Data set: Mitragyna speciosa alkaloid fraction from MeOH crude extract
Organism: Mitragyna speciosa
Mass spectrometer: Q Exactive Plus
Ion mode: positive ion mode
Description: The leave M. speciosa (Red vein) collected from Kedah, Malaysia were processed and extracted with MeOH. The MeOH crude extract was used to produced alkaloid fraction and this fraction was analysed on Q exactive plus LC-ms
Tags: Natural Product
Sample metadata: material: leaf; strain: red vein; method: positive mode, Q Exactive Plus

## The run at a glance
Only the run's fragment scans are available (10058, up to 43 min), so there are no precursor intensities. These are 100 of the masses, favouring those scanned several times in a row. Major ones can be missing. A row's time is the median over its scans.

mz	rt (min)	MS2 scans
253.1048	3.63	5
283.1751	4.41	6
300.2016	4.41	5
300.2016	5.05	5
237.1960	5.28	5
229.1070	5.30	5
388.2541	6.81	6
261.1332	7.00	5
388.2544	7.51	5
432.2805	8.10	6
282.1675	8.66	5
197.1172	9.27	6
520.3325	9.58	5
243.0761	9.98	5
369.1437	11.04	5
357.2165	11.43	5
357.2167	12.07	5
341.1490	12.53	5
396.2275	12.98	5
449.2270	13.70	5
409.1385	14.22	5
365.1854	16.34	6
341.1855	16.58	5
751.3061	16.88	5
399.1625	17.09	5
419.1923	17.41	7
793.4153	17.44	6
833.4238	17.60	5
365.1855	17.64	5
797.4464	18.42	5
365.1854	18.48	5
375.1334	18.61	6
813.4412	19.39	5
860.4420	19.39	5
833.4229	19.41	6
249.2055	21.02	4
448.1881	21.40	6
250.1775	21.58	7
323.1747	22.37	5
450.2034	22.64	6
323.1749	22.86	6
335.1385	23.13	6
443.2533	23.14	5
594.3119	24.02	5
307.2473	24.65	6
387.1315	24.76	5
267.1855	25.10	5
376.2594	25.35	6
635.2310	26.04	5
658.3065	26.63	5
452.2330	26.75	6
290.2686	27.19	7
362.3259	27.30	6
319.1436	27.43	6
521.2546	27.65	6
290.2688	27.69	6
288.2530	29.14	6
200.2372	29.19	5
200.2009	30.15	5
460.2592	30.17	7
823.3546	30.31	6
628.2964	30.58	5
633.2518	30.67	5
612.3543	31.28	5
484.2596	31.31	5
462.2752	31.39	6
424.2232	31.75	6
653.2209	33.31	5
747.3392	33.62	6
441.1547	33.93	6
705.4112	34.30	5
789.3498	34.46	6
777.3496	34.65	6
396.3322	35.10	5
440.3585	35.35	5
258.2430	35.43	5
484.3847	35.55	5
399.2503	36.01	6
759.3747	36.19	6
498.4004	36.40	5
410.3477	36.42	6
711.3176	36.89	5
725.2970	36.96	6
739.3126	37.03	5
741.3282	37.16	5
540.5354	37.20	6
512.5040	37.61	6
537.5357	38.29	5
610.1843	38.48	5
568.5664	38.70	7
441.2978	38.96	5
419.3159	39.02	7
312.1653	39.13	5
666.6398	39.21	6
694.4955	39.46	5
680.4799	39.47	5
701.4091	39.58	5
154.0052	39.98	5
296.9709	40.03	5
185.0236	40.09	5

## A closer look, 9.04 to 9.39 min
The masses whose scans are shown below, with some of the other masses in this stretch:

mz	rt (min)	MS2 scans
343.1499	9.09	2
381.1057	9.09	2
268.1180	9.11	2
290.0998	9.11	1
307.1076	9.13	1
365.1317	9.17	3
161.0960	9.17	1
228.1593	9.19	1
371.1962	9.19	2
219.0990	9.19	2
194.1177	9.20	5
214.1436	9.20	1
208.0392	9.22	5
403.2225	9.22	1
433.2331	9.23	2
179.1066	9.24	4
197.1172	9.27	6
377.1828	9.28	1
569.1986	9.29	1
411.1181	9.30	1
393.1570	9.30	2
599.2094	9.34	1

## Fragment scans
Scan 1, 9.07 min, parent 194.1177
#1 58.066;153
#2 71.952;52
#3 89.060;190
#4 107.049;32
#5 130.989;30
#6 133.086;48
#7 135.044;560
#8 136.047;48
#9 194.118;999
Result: Composition C11H16NO2+; not identified further. Estimated probability 1.00.
Ranked candidates for C11H16NO2 [M]+: (4-carboxyphenyl)methyl-trimethylazanium, C[N+](C)(C)Cc1ccc(C(=O)O)cc1: 15% | not listed: 85%
Peaks: 58.066 = C3H8N+ (loss of C8H8O2) | 107.049 = C7H7O+ (loss of C4H9NO) | 135.044 = C8H7O2+ (loss of C3H9N) | 194.118 = C11H16NO2+ precursor

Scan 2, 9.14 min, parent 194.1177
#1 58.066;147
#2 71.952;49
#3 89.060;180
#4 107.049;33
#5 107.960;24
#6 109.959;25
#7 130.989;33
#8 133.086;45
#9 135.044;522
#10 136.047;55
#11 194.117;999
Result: Composition C11H16NO2+; not identified further. Estimated probability 1.00.
Ranked candidates for C11H16NO2 [M]+: (4-carboxyphenyl)methyl-trimethylazanium, C[N+](C)(C)Cc1ccc(C(=O)O)cc1: 15% | not listed: 85%
Peaks: 58.066 = C3H8N+ (loss of C8H8O2) | 107.049 = C7H7O+ (loss of C4H9NO) | 135.044 = C8H7O2+ (loss of C3H9N) | 194.117 = C11H16NO2+ precursor

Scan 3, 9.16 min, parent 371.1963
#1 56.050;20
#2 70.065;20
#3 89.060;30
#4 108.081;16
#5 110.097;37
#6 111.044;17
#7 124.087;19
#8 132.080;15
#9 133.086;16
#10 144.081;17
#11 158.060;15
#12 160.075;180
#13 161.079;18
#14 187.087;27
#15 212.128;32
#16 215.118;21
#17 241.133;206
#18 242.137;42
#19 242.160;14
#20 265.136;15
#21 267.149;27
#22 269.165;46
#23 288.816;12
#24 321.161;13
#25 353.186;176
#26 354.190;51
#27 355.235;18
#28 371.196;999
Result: Ion C21H27N2O4+, likely [M+H]+ of C21H26N2O4; structure open. Estimated probability 0.99.
Peaks: 56.050 = C3H6N+ | 70.065 = C4H8N+ | 108.081 = C7H10N+ | 110.097 = C7H12N+ | 111.044 = C6H7O2+ | 132.080 = C9H10N+ | 144.081 = C10H10N+ | 158.060 = C10H8NO+ | 160.075 = C10H10NO+ | 187.087 = C11H11N2O+ (loss of C10H16O3) | 212.128 = C11H18NO3+ (loss of C10H9NO) | 215.118 = C13H15N2O+ (loss of C8H12O3) | 241.133 = C15H17N2O+ (loss of C6H10O3) | 267.149 = C17H19N2O+ (loss of C4H8O3) | 269.165 = C17H21N2O+ (loss of C4H6O3) | 321.161 = C20H21N2O2+ | 353.186 = C21H25N2O3+ (loss of H2O) | 371.196 = C21H27N2O4+ precursor

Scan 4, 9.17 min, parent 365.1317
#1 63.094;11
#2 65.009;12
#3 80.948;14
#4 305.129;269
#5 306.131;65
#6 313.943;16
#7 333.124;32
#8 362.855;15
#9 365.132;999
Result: Composition C15H22N2NaO7+; not identified further. Another ion of the same compound would help confirm this.

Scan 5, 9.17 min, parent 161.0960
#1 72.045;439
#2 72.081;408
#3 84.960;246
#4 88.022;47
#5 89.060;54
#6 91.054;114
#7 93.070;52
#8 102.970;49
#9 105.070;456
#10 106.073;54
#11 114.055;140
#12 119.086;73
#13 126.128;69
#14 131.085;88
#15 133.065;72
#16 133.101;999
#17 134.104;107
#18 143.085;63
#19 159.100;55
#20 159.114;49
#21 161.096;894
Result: Composition C11H13O+; not identified further. Possibly formed in the source. Estimated probability 0.96.
Peaks: 91.054 = C7H7+ (loss of C4H6O) | 93.070 = C7H9+ (loss of C4H4O) | 105.070 = C8H9+ (loss of C3H4O) | 119.086 = C9H11+ (loss of C2H2O) | 131.085 = C10H11+ (loss of CH2O) | 133.065 = C9H9O+ (loss of C2H4) | 133.101 = C10H13+ (loss of CO) | 143.085 = C11H11+ (loss of H2O) | 161.096 = C11H13O+ precursor

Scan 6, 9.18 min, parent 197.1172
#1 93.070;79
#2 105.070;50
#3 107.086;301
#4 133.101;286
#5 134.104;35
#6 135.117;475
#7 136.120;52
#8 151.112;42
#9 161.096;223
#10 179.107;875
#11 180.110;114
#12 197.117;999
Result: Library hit: Loliolide; C11H16O3; [M+H]+; CC1(C)CC(O)CC2(C)OC(=O)C=C12. A positional isomer or stereoisomer could give the same spectrum.
Peaks: 93.070 = C7H9+ (loss of C4H8O3) | 105.070 = C8H9+ (loss of C3H8O3) | 107.086 = C8H11+ (loss of C3H6O3) | 133.101 = C10H13+ (loss of CH2O2 + H2O) | 135.117 = C10H15+ (loss of CH2O3) | 151.112 = C10H15O+ (loss of CH2O2) | 161.096 = C11H13O+ (loss of 2 H2O) | 179.107 = C11H15O2+ (loss of H2O) | 197.117 = C11H17O3+ precursor

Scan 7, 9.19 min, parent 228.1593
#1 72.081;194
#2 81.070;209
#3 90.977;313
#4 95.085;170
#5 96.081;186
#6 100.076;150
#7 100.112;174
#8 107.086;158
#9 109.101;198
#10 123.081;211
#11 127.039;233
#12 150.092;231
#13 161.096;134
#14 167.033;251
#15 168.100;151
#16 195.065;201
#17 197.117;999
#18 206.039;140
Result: Ion formula probably C12H22NO3+. Estimated probability 0.79.
Peaks: 72.081 = C4H10N+ (loss of C8H12O3) | 81.070 = C6H9+ (loss of C6H13NO3) | 95.085 = C7H11+ (loss of C5H11NO3) | 96.081 = C6H10N+ (loss of C6H12O3) | 100.076 = C5H10NO+ (loss of C7H12O2) | 100.112 = C6H14N+ (loss of C6H8O3) | 107.086 = C8H11+ (loss of C4H11NO3) | 109.101 = C8H13+ (loss of C4H9NO3) | 123.081 = C8H11O+ (loss of C4H11NO2) | 127.039 = C6H7O3+ (loss of C6H15N) | 150.092 = C9H12NO+ | 161.096 = C11H13O+ | 197.117 = C11H17O3+ (loss of CH5N)

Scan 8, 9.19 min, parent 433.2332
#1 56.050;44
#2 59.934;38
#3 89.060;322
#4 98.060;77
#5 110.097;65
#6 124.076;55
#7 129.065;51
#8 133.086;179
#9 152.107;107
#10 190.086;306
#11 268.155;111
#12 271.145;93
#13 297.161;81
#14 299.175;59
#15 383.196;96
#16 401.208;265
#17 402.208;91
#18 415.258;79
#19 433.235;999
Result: Ion formula probably C23H33N2O6+. Estimated probability 0.69.
Peaks: 56.050 = C3H6N+ | 98.060 = C5H8NO+ | 110.097 = C7H12N+ | 124.076 = C7H10NO+ | 129.065 = C5H9N2O2+ | 152.107 = C9H14NO+ | 190.086 = C11H12NO2+ | 268.155 = C14H22NO4+ (loss of C9H11NO2) | 271.145 = C16H19N2O2+ (loss of C7H14O4) | 297.161 = C18H21N2O2+ (loss of C5H12O4) | 299.175 = C18H23N2O2+ (loss of C5H10O4) | 383.196 = C22H27N2O4+ | 401.208 = C22H29N2O5+ (loss of CH4O) | 433.235 = C23H33N2O6+ precursor

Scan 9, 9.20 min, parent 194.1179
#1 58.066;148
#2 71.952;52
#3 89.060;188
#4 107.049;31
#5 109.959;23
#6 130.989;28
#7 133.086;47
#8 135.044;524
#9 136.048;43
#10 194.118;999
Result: Composition C11H16NO2+; not identified further. Estimated probability 1.00.
Ranked candidates for C11H16NO2 [M]+: (4-carboxyphenyl)methyl-trimethylazanium, C[N+](C)(C)Cc1ccc(C(=O)O)cc1: 15% | not listed: 85%
Peaks: 58.066 = C3H8N+ (loss of C8H8O2) | 107.049 = C7H7O+ (loss of C4H9NO) | 135.044 = C8H7O2+ (loss of C3H9N) | 194.118 = C11H16NO2+ precursor

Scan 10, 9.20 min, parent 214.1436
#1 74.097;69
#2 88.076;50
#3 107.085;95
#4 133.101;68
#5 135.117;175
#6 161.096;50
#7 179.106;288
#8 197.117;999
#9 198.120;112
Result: Comes out with scan 6, and together they fit one molecule, C11H16O3, as [M+H]+ there and [M+NH4]+ here. Tentatively Loliolide, CC1(C)CC(O)CC2(C)OC(=O)C=C12 or a related isomer (C11H16O3, [M+NH4]+). Estimated probability 0.62.
Ranked candidates for C11H16O3 [M+NH4]+: Loliolide, CC1(C)CC(O)CC2(C)OC(=O)C=C12: 37% | 8-hydroxy-5,5-dimethyl-4-oxatricyclo[5.2.1.02,6]decan-3-one, CC1(C)OC(=O)C2C3CC(O)C(C3)C21: 7% | not listed: 56%
Peaks: 107.085 = C8H11+ (loss of C3H9NO3) | 133.101 = C10H13+ | 135.117 = C10H15+ (loss of CH5NO3) | 161.096 = C11H13O+ (loss of 2 H2O + NH3) | 179.106 = C11H15O2+ (loss of H2O + NH3) | 197.117 = C11H17O3+ (loss of NH3)

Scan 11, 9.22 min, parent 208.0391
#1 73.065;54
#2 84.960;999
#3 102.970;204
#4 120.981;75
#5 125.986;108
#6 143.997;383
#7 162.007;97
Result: Likely calcium adduct ion: CaC7H10N3O2+. Estimated probability 0.80.

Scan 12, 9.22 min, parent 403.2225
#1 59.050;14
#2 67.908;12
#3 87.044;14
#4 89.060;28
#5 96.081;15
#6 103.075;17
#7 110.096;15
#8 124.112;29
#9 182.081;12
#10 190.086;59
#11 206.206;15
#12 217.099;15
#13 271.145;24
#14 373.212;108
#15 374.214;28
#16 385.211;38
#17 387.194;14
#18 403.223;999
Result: Ion formula probably C22H31N2O5+. Estimated probability 0.78.
Peaks: 59.050 = C3H7O+ | 87.044 = C4H7O2+ | 96.081 = C6H10N+ | 103.075 = C5H11O2+ | 110.096 = C7H12N+ | 124.112 = C8H14N+ | 182.081 = C9H12NO3+ | 190.086 = C11H12NO2+ | 271.145 = C16H19N2O2+ (loss of C6H12O3) | 373.212 = C21H29N2O4+ (loss of CH2O) | 385.211 = C22H29N2O4+ (loss of H2O) | 387.194 = C21H27N2O5+ (loss of CH4) | 403.223 = C22H31N2O5+ precursor

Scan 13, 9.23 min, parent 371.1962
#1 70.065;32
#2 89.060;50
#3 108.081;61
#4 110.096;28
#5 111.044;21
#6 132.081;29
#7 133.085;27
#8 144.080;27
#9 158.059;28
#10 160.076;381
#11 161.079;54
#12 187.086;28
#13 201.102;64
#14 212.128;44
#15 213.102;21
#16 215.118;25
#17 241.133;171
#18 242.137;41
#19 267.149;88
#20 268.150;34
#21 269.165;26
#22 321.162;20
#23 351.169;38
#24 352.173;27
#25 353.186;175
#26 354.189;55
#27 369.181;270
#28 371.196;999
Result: Ion C21H27N2O4+, likely [M+H]+ of C21H26N2O4; structure open. Estimated probability 0.95.
Peaks: 70.065 = C4H8N+ | 108.081 = C7H10N+ | 110.096 = C7H12N+ | 111.044 = C6H7O2+ | 132.081 = C9H10N+ | 144.080 = C10H10N+ | 158.059 = C10H8NO+ | 160.076 = C10H10NO+ | 187.086 = C11H11N2O+ (loss of C10H16O3) | 201.102 = C12H13N2O+ (loss of C9H14O3) | 212.128 = C11H18NO3+ (loss of C10H9NO) | 213.102 = C13H13N2O+ (loss of C8H14O3) | 215.118 = C13H15N2O+ (loss of C8H12O3) | 241.133 = C15H17N2O+ (loss of C6H10O3) | 267.149 = C17H19N2O+ (loss of C4H8O3) | 269.165 = C17H21N2O+ (loss of C4H6O3) | 321.162 = C20H21N2O2+ | 353.186 = C21H25N2O3+ (loss of H2O) | 371.196 = C21H27N2O4+ precursor

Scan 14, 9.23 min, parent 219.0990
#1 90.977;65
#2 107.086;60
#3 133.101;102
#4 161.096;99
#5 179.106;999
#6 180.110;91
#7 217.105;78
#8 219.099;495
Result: Appears at about the same time as scan 6, and the two masses fit one molecule, C11H16O3, as [M+H]+ there and [M+Na]+ here. So this ion is probably C11H16NaO3+.
Peaks: 107.086 = C8H11+ (loss of C3H5NaO3) | 133.101 = C10H13+ (loss of CH3NaO3) | 161.096 = C11H13O+ | 179.106 = C11H15O2+ (loss of HNaO) | 219.099 = C11H16NaO3+ precursor

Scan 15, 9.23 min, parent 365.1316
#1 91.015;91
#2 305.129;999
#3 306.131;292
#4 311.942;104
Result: Ion formula probably C21H21N2O2S+. Estimated probability 0.72.
Ranked candidates for C21H20N2O2S [M+H]+: C=CSNc1cc2c(c(-c3cn(C)c(=O)c4ccccc34)c1)OCCC2: 26% | C=CSNc1ccc(OC2CC2)c(-c2cn(C)c(=O)c3ccccc23)c1: 16% | not listed: 58%
Peaks: 305.129 = C19H17N2O2+ (loss of C2H4S)

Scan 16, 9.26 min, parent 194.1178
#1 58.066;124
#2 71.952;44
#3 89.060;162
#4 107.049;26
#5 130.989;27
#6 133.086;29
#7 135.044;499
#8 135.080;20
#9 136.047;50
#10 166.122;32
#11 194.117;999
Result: Composition C11H16NO2+; not identified further. Estimated probability 1.00.
Ranked candidates for C11H16NO2 [M]+: (4-carboxyphenyl)methyl-trimethylazanium, C[N+](C)(C)Cc1ccc(C(=O)O)cc1: 15% | not listed: 85%
Peaks: 58.066 = C3H8N+ (loss of C8H8O2) | 107.049 = C7H7O+ (loss of C4H9NO) | 135.044 = C8H7O2+ (loss of C3H9N) | 135.080 = C9H11O+ (loss of C2H5NO) | 166.122 = C10H16NO+ (loss of CO) | 194.117 = C11H16NO2+ precursor

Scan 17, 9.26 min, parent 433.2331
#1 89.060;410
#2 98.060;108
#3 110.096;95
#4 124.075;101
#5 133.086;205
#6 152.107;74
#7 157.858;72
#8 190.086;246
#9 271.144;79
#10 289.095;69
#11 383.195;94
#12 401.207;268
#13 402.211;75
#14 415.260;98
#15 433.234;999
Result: Ion formula probably C23H33N2O6+. Estimated probability 0.69.
Peaks: 98.060 = C5H8NO+ | 110.096 = C7H12N+ | 124.075 = C7H10NO+ | 152.107 = C9H14NO+ | 190.086 = C11H12NO2+ | 271.144 = C16H19N2O2+ (loss of C7H14O4) | 289.095 = C15H15NO5+• | 383.195 = C22H27N2O4+ | 401.207 = C22H29N2O5+ (loss of CH4O) | 433.234 = C23H33N2O6+ precursor

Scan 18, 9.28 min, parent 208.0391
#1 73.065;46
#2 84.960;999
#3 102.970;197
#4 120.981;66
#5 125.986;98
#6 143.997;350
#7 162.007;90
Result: Likely calcium adduct ion: CaC7H10N3O2+. Estimated probability 0.80.

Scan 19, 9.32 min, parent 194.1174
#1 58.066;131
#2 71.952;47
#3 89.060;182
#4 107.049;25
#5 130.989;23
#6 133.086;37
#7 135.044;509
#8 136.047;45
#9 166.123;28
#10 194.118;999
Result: Composition C11H16NO2+; not identified further. Estimated probability 1.00.
Ranked candidates for C11H16NO2 [M]+: (4-carboxyphenyl)methyl-trimethylazanium, C[N+](C)(C)Cc1ccc(C(=O)O)cc1: 15% | not listed: 85%
Peaks: 58.066 = C3H8N+ (loss of C8H8O2) | 107.049 = C7H7O+ (loss of C4H9NO) | 135.044 = C8H7O2+ (loss of C3H9N) | 166.123 = C10H16NO+ (loss of CO) | 194.118 = C11H16NO2+ precursor

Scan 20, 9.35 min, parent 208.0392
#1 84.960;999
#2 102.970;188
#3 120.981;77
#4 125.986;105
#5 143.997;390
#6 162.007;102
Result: Likely calcium adduct ion: CaC7H10N3O2+. Estimated probability 0.80.

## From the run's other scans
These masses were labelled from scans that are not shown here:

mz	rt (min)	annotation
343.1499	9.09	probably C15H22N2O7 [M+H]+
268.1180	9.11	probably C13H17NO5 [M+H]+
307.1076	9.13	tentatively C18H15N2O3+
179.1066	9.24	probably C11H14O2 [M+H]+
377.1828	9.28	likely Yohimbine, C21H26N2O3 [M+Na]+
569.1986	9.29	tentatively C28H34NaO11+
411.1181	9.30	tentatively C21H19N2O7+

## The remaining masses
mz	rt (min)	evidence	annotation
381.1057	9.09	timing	probably [M+K]+ of the molecule that gives 343.1499 (C15H22N2O7)
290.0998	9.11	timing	probably [M+Na]+ of the molecule that gives 268.1180 (C13H17NO5)
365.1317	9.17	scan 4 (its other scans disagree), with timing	probably [M+Na]+ of the molecule that gives 343.1499 (C15H22N2O7)
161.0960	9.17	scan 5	C11H13O+
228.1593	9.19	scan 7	tentatively C12H22NO3+
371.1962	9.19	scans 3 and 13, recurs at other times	probably C21H26N2O4 [M+H]+ (perhaps background, or a peak's tail)
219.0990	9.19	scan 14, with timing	probably [M+Na]+ of the molecule that gives 197.1172 (putatively Loliolide)
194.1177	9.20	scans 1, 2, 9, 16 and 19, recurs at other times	C11H16NO2+ (perhaps background, or a peak's tail)
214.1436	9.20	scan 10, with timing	probably [M+NH4]+ of the molecule that gives 197.1172 (putatively Loliolide)
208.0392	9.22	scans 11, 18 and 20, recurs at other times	probably a calcium adduct ion (perhaps background, or a peak's tail)
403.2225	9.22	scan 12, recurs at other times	tentatively C22H31N2O5+ (perhaps background, or a peak's tail)
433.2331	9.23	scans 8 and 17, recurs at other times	tentatively C23H33N2O6+ (perhaps background, or a peak's tail)
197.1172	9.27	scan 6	putatively Loliolide, C11H16O3 [M+H]+
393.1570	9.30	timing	probably [M+K]+ of the molecule that gives 377.1828 (likely Yohimbine)
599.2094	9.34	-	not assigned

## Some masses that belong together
- At 9.09 min, 3 masses probably come from one molecule, C15H22N2O7: 343.1499 [M+H]+, 365.1317 [M+Na]+ and 381.1057 [M+K]+.
- At 9.11 min, 2 masses probably come from one molecule, C13H17NO5: 268.1180 [M+H]+ and 290.0998 [M+Na]+.
- At 9.27 min, 3 masses probably come from one molecule, putatively Loliolide (C11H16O3): 197.1172 [M+H]+, 219.0990 [M+Na]+ and 214.1436 [M+NH4]+.
- At 9.28 min, 2 masses probably come from one molecule, likely Yohimbine (C21H26N2O3): 377.1828 [M+Na]+ and 393.1570 [M+K]+.